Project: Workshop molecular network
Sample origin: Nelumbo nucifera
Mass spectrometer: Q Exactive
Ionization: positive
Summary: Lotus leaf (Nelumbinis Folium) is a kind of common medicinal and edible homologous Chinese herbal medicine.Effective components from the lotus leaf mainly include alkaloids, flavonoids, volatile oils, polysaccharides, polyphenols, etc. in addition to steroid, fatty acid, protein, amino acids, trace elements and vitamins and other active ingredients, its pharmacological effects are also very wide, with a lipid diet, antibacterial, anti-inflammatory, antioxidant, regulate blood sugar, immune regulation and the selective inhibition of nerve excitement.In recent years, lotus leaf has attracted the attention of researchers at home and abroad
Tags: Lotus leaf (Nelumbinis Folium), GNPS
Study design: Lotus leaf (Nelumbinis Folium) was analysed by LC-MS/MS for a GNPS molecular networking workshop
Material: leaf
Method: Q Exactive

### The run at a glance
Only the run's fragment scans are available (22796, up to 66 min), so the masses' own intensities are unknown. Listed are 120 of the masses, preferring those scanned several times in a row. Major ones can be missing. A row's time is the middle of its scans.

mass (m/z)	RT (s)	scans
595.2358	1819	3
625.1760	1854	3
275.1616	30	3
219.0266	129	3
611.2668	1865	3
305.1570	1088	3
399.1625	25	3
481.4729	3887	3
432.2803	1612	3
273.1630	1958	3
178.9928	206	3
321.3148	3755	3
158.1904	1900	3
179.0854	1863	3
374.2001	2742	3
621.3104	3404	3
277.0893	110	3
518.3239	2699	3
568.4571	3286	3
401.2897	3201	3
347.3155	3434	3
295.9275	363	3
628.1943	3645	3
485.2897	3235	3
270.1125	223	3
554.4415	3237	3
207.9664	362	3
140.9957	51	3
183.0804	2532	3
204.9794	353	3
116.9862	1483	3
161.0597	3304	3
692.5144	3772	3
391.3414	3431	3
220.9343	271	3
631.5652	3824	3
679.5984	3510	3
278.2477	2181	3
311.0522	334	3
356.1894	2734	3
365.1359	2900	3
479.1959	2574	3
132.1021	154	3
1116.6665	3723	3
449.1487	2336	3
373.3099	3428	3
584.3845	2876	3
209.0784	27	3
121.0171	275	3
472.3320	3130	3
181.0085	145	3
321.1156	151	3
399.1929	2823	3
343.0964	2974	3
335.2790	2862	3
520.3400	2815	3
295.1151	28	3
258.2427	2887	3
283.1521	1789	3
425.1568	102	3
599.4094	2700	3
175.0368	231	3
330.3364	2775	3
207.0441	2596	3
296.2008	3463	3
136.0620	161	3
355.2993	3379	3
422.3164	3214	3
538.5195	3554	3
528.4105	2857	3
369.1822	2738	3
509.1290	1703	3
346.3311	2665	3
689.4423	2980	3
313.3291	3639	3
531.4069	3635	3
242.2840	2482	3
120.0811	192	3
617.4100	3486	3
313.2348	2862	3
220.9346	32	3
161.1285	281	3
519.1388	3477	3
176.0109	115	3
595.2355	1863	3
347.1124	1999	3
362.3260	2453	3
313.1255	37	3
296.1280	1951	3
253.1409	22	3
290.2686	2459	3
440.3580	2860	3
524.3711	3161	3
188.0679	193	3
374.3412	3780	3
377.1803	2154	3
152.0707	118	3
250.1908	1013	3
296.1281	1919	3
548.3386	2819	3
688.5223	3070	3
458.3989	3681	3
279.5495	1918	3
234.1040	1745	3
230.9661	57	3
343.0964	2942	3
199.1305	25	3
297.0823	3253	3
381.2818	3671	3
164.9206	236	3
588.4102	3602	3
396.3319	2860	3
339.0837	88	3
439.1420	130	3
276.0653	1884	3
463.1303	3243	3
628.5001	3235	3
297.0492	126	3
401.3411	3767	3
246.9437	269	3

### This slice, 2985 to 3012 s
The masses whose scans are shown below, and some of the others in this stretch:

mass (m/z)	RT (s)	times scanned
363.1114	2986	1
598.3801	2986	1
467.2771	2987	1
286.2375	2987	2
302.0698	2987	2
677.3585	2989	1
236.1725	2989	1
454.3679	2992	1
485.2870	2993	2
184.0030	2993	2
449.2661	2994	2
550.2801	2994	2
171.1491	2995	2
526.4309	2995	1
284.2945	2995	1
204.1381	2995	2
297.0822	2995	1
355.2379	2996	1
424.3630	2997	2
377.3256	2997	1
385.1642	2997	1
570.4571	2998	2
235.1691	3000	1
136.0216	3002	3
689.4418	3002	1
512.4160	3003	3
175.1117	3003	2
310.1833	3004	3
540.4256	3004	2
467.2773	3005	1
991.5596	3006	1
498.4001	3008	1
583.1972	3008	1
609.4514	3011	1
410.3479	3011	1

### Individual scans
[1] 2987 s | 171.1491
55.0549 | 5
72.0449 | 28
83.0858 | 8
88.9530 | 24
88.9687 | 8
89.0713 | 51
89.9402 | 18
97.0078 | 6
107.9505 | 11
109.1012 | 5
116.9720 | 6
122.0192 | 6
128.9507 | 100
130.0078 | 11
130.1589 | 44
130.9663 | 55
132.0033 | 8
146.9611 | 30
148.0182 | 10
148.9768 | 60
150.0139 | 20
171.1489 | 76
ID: The ion is C9H19N2O+. A better scan would help confirm this. Some main peaks are unassigned, so the spectrum may be mixed.

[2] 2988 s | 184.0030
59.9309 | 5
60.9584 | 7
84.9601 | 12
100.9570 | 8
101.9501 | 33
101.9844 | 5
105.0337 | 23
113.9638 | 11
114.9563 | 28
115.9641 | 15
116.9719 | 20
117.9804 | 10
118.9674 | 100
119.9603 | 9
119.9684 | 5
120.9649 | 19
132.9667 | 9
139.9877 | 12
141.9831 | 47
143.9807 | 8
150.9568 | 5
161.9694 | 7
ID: Likely inorganic or metal-containing ion.

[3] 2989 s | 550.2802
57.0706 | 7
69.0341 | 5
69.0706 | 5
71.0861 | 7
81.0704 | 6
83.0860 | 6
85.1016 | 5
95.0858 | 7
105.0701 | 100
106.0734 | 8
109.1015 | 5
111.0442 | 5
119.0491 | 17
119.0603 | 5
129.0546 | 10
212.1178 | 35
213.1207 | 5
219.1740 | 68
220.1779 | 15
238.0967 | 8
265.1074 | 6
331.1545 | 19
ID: Low-mass fragments fit 129.0546 C6H9O3+, 119.0603 C7H7N2+, 105.0701 C8H9+, 95.0858 C7H11+, 83.0860 C6H11+, 81.0704 C6H9+.

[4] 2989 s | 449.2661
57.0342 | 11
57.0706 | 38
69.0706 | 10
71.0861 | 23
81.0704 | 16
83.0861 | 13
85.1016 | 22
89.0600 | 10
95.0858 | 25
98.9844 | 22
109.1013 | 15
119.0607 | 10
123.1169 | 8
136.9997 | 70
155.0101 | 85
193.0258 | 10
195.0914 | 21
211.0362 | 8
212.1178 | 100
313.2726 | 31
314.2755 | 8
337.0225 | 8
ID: Ranked ion formulas (unconfirmed): C27H38NaO4+, score 0.11. Low-mass fragments fit 123.1169 C9H15+, 119.0607 C7H7N2+, 109.1013 C8H13+, 95.0858 C7H11+, 89.0600 C4H9O2+, 85.1016 C6H13+, 83.0861 C6H11+, 81.0704 C6H9+, 71.0861 C5H11+.

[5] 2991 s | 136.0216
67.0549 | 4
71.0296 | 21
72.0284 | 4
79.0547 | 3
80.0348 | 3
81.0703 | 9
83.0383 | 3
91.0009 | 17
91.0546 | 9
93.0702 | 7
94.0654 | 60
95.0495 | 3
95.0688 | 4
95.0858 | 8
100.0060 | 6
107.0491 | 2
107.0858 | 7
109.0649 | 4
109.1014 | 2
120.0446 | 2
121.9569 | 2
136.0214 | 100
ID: Tentative composition C7H6NS+. This spectrum alone may not be enough to confirm it.

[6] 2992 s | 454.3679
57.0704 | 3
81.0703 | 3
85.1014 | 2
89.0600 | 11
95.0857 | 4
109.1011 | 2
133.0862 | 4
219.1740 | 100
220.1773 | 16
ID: Tentative composition C30H48NO2+.
Peaks:
95.0857: C7H11+
219.1740: C15H23O+

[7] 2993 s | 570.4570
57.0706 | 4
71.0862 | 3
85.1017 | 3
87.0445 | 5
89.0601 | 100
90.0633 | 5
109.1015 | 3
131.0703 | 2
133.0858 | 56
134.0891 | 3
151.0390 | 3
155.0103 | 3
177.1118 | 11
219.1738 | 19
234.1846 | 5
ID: Likely formula C29H60O9 ([M+NH4]+, ion C29H64NO9+). Likely class: Organooxygen compounds.
Peaks:
87.0445: C4H7O2+
89.0601: C4H9O2+
133.0858: C6H13O3+
177.1118: C8H17O4+
219.1738: C15H23O+
234.1846: C15H24NO+
Candidates for C29H60O9 [M+NH4]+, with the chance of each:
CCCCCCCCCCCC(C)OCCOCCOCCOCCOCCOCCOCCOCCO, p=26%
CCCCCCCCCCCCCOCCOCCOCCOCCOCCOCCOCCOCCO, p=14%
CCCCCCCCCCC(CC)OCCOCCOCCOCCOCCOCCOCCOCCO (in silico), p=4%
CCCCCCC(CCCCCC)OCCOCCOCCOCCOCCOCCOCCOCCO (in silico), p=3%
something else, p=53%

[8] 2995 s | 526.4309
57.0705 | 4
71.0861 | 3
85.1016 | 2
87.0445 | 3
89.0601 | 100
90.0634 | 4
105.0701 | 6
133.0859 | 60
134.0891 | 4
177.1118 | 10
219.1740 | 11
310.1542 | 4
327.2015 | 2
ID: Likely formula C27H56O8 ([M+NH4]+, ion C27H60NO8+). Likely class: Organooxygen compounds.
Peaks:
105.0701: C8H9+
219.1740: C15H23O+
Candidates for C27H56O8 [M+NH4]+, with the chance of each:
CCCCCCCCCCCCCOCCOCCOCCOCCOCCOCCOCCO, p=19%
CCCCCCCCCCCC(C)OCCOCCOCCOCCOCCOCCOCCO (in silico), p=10%
something else, p=71%

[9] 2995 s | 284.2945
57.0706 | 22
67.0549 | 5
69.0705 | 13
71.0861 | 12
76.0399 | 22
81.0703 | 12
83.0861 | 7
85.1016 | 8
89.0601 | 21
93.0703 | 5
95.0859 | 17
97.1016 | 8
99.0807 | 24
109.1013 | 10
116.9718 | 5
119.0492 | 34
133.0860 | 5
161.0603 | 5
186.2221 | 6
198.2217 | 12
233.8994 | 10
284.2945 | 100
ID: Likely formula C18H37NO ([M+H]+, ion C18H38NO+).
Peaks:
57.0706: C4H9+
67.0549: C5H7+
69.0705: C5H9+
71.0861: C5H11+
81.0703: C6H9+
83.0861: C6H11+
85.1016: C6H13+
93.0703: C7H9+
95.0859: C7H11+
97.1016: C7H13+
99.0807: C6H11O+
109.1013: C8H13+
186.2221: C12H28N+ loss of C6H10O
198.2217: C13H28N+ loss of C5H10O
284.2945: C18H38NO+ (precursor)

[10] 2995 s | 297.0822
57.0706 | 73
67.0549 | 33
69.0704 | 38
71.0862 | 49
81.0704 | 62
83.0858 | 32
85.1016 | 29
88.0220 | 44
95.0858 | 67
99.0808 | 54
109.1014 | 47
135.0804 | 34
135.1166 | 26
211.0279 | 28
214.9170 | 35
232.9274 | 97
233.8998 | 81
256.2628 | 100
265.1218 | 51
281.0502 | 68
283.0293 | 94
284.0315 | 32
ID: Low-mass fragments fit 95.0858 C7H11+, 85.1016 C6H13+, 83.0858 C6H11+, 81.0704 C6H9+, 69.0704 C5H9+.

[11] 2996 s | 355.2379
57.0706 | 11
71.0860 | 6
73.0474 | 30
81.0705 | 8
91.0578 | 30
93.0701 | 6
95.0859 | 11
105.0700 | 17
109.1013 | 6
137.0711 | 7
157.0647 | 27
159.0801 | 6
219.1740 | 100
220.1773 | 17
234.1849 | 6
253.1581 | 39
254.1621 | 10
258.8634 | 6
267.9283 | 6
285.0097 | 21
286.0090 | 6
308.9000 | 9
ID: Tentative composition C22H31N2O2+. This spectrum alone may not be enough to confirm it.
Peaks:
57.0706: C4H9+
71.0860: C5H11+
81.0705: C6H9+
93.0701: C7H9+
95.0859: C7H11+
105.0700: C8H9+
109.1013: C8H13+
137.0711: C7H9N2O+
157.0647: C11H9O+
159.0801: C11H11O+
219.1740: C15H23O+
234.1849: C15H24NO+
253.1581: C18H21O+
Candidates for C22H30N2O2 [M+H]+, with the chance of each:
1-[(3,5-ditert-butyl-4-hydroxyphenyl)methyl]-3-phenylurea, CC(C)(C)c1cc(CNC(=O)Nc2ccccc2)cc(C(C)(C)C)c1O, p=17%
something else, p=83%

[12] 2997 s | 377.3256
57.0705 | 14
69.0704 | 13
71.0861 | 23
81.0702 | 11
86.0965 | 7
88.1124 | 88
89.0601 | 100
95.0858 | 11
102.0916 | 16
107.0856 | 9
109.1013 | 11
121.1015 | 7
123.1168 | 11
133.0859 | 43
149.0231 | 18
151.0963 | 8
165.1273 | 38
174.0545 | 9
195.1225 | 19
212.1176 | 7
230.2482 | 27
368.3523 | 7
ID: Likely formula C21H44O5 ([M+H]+, ion C21H45O5+). Likely class: Organooxygen compounds.
Peaks:
57.0705: C4H9+
69.0704: C5H9+
71.0861: C5H11+
81.0702: C6H9+
95.0858: C7H11+
107.0856: C8H11+
109.1013: C8H13+
121.1015: C9H13+
123.1168: C9H15+
151.0963: C6H15O4+
165.1273: C11H17O+
195.1225: C8H19O5+
Candidates for C21H44O5 [M+H]+, with the chance of each:
2-[2-[2-(2-tridecoxyethoxy)ethoxy]ethoxy]ethanol, CCCCCCCCCCCCCOCCOCCOCCOCCO, p=38%
2-[2-[2-(2-tridecan-6-yloxyethoxy)ethoxy]ethoxy]ethanol, CCCCCCCC(CCCCC)OCCOCCOCCOCCO, p=5%
2-[2-[2-(2-tridecan-5-yloxyethoxy)ethoxy]ethoxy]ethanol, CCCCCCCCC(CCCC)OCCOCCOCCOCCO, p=4%
2-[2-[2-(2-tridecan-7-yloxyethoxy)ethoxy]ethoxy]ethanol, CCCCCCC(CCCCCC)OCCOCCOCCOCCO, p=4%
1-[2-[2-[2-(2-pentoxyethoxy)ethoxy]ethoxy]ethoxy]octane, CCCCCCCCOCCOCCOCCOCCOCCCCC, p=4%
something else, p=45%

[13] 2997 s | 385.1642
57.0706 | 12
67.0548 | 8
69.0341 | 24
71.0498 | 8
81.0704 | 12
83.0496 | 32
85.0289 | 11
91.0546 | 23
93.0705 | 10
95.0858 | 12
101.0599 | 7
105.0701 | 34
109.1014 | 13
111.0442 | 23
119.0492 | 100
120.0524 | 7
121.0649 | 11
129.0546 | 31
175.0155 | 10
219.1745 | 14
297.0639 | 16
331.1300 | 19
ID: Likely formula C22H24O6 ([M+H]+, ion C22H25O6+).
Peaks:
57.0706: C4H9+
67.0548: C5H7+
69.0341: C4H5O+
71.0498: C4H7O+
81.0704: C6H9+
83.0496: C5H7O+
85.0289: C4H5O2+
91.0546: C7H7+
93.0705: C7H9+
95.0858: C7H11+
101.0599: C5H9O2+
105.0701: C8H9+
109.1014: C8H13+
111.0442: C6H7O2+
119.0492: C8H7O+
121.0649: C8H9O+
129.0546: C6H9O3+

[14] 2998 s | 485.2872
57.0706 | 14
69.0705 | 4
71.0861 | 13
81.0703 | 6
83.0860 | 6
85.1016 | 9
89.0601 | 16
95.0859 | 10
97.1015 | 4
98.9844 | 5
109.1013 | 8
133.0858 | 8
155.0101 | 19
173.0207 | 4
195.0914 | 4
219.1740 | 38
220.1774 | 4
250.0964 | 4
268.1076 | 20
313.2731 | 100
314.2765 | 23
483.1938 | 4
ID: Probably LPG 16:0, C22H45O9P, as [M+H]+.
Peaks:
57.0706: C4H9+
69.0705: C5H9+
71.0861: C5H11+
81.0703: C6H9+
83.0860: C6H11+
85.1016: C6H13+
89.0601: C4H9O2+
95.0859: C7H11+
97.1015: C7H13+
98.9844: H4O4P+
109.1013: C8H13+
133.0858: C6H13O3+
155.0101: C3H8O5P+
173.0207: C3H10O6P+
219.1740: C15H23O+
313.2731: C19H37O3+

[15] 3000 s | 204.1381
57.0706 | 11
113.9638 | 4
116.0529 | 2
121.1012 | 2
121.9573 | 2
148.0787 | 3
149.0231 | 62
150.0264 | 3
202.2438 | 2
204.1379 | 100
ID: Tentative composition C13H18NO+.

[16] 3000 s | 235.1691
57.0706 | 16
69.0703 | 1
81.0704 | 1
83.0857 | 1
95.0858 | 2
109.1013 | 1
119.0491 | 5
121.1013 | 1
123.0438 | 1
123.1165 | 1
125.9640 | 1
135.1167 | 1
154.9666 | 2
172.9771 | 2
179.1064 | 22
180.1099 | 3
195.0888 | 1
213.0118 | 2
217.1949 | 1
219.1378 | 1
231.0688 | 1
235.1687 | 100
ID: Tentatively 3,5-Ditert-butyl-4-hydroxybenzaldehyde, CC(C)(C)c1cc(C=O)cc(C(C)(C)C)c1O or a related isomer (C15H22O2, [M+H]+).
Peaks:
57.0706: C4H9+
81.0704: C6H9+
83.0857: C6H11+
95.0858: C7H11+
119.0491: C8H7O+
121.1013: C9H13+
123.0438: C7H7O2+
179.1064: C11H15O2+ loss of C4H8
235.1687: C15H23O2+ (precursor)
Candidates for C15H22O2 [M+H]+, with the chance of each:
3,5-Ditert-butyl-4-hydroxybenzaldehyde, CC(C)(C)c1cc(C=O)cc(C(C)(C)C)c1O, p=41%
3,5-Di-tert-butylsalicylaldehyde, CC(C)(C)c1cc(C=O)c(O)c(C(C)(C)C)c1, p=6%
something else, p=53%

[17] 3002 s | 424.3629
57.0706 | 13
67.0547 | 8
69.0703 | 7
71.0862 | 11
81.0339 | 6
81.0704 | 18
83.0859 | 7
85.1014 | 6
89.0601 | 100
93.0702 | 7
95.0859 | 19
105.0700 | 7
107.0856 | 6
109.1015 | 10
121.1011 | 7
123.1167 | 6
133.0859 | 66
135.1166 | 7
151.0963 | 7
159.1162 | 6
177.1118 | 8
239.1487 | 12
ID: [M+NH4]+ of C22H46O6; probably Laureth-5, CCCCCCCCCCCCOCCOCCOCCOCCOCCO or a near isomer. Likely class: Organooxygen compounds.
Peaks:
57.0706: C4H9+
67.0547: C5H7+
69.0703: C5H9+
71.0862: C5H11+
81.0339: C5H5O+
81.0704: C6H9+
83.0859: C6H11+
85.1014: C6H13+
93.0702: C7H9+
95.0859: C7H11+
105.0700: C8H9+
107.0856: C8H11+
109.1015: C8H13+
121.1011: C9H13+
123.1167: C9H15+
135.1166: C10H15+
151.0963: C6H15O4+
159.1162: C12H15+
239.1487: C10H23O6+
Candidates for C22H46O6 [M+NH4]+, with the chance of each:
Laureth-5, CCCCCCCCCCCCOCCOCCOCCOCCOCCO, p=9%
CCCCCCCCCCC(C)OCCOCCOCCOCCOCCO, p=8%
CCCCCCCCCC(CC)OCCOCCOCCOCCOCCO, p=5%
something else, p=78%

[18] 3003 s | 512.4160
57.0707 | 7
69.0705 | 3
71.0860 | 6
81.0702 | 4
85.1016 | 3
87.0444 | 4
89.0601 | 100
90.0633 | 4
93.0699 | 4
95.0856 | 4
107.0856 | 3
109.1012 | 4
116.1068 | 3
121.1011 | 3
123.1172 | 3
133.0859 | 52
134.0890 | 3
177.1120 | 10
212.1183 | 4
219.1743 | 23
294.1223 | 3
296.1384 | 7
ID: Tentative composition C26H58NO8+.
Peaks:
57.0707: C4H9+
71.0860: C5H11+
81.0702: C6H9+
87.0444: C4H7O2+
89.0601: C4H9O2+
95.0856: C7H11+
133.0859: C6H13O3+
177.1120: C8H17O4+
219.1743: C15H23O+
Candidates for C26H54O8 [M+NH4]+, with the chance of each:
Dodecylheptaglycol, CCCCCCCCCCCCOCCOCCOCCOCCOCCOCCOCCO, p=35%
something else, p=65%

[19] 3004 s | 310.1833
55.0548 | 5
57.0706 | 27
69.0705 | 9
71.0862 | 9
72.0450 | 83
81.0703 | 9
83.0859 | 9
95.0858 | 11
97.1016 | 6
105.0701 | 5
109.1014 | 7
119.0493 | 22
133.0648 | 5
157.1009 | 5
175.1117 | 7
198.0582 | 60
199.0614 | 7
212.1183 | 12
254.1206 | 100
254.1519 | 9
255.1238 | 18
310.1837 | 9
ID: Likely formula C17H27NO2S ([M+H]+, ion C17H28NO2S+).
Peaks:
55.0548: C4H7+
57.0706: C4H9+
69.0705: C5H9+
71.0862: C5H11+
72.0450: C3H6NO+
81.0703: C6H9+
83.0859: C6H11+
95.0858: C7H11+
97.1016: C7H13+
105.0701: C8H9+
109.1014: C8H13+
119.0493: C8H7O+
133.0648: C9H9O+
157.1009: C12H13+
175.1117: C12H15O+
198.0582: C9H12NO2S+
254.1206: C13H20NO2S+ loss of C4H8
310.1837: C17H28NO2S+ (precursor)

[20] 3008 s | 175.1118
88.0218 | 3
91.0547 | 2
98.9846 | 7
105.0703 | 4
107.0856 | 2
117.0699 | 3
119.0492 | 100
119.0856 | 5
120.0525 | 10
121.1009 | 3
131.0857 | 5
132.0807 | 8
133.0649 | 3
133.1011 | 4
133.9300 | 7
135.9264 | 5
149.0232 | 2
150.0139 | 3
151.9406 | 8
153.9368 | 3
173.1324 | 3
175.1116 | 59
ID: The ion is C12H15O+.
Peaks:
119.0492: C8H7O+ loss of C4H8
119.0856: C9H11+ loss of C3H4O
131.0857: C10H11+ loss of C2H4O
175.1116: C12H15O+ (precursor)

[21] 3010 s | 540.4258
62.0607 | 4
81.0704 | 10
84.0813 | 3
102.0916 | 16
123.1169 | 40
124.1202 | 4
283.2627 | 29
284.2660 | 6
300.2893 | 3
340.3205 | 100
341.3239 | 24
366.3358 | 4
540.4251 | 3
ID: Likely formula C31H57NO6 ([M+H]+, ion C31H58NO6+). Likely class: Fatty Acyls.
Peaks:
81.0704: C6H9+
102.0916: C5H12NO+
123.1169: C9H15+
283.2627: C18H35O2+
340.3205: C21H42NO2+
540.4251: C31H58NO6+ (precursor)
Candidates for C31H57NO6 [M+H]+, with the chance of each:
CCCCCCCCCCCCCCCC(=O)OCCN1C(C)(C)CC(OC(=O)CCC(=O)O)CC1(C)C (in silico), p=23%
something else, p=77%

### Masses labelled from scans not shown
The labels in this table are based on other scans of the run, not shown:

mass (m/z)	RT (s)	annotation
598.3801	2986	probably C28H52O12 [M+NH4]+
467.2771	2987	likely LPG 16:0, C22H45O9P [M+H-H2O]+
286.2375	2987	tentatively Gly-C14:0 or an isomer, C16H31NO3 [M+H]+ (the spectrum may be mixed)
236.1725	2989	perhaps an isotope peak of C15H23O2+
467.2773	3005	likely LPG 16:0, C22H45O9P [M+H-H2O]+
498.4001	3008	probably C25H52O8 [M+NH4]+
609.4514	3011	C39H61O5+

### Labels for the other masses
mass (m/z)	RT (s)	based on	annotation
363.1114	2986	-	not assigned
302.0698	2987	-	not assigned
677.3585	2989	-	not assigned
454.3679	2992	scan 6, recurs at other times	tentatively C30H48NO2+ (perhaps background, or a peak's tail)
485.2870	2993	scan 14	likely LPG 16:0, C22H45O9P [M+H]+
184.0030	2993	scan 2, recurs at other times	probably an inorganic or metal-containing ion (perhaps background, or a peak's tail)
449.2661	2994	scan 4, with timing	probably [M+H-2H2O]+ of the molecule that gives 485.2870 (likely LPG 16:0)
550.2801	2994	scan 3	not assigned
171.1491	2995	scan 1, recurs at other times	probably C9H19N2O+ (the spectrum may be mixed) (perhaps background, or a peak's tail)
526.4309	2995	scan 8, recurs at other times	probably C27H56O8 [M+NH4]+ (perhaps background, or a peak's tail)
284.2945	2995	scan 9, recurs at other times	probably C18H37NO [M+H]+ (perhaps background, or a peak's tail)
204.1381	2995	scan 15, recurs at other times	tentatively C13H18NO+ (perhaps background, or a peak's tail)
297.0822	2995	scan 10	not assigned
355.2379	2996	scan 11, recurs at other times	tentatively C22H31N2O2+ (perhaps background, or a peak's tail)
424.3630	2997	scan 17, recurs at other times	likely Laureth-5 or an isomer, C22H46O6 [M+NH4]+, usually a lab contaminant (perhaps background, or a peak's tail)
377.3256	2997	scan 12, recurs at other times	probably C21H44O5 [M+H]+ (perhaps background, or a peak's tail)
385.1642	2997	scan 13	probably C22H24O6 [M+H]+
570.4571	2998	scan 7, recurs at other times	probably C29H60O9 [M+NH4]+ (perhaps background, or a peak's tail)
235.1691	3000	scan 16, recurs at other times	tentatively 3,5-Ditert-butyl-4-hydroxybenzaldehyde or an isomer, C15H22O2 [M+H]+, usually a lab contaminant (perhaps background, or a peak's tail)
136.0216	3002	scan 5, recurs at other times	tentatively C7H6NS+ (perhaps background, or a peak's tail)
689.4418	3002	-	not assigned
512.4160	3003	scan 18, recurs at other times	tentatively C26H58NO8+ (perhaps background, or a peak's tail)
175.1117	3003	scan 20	C12H15O+
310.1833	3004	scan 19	probably C17H27NO2S [M+H]+
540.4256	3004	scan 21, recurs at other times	probably C31H57NO6 [M+H]+ (perhaps background, or a peak's tail)
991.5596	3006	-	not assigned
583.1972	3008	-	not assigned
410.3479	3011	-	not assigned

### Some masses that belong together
- At 2993 s, 2 masses probably come from one molecule, likely LPG 16:0 (C22H45O9P): 485.2870 [M+H]+ and 449.2661 [M+H-2H2O]+.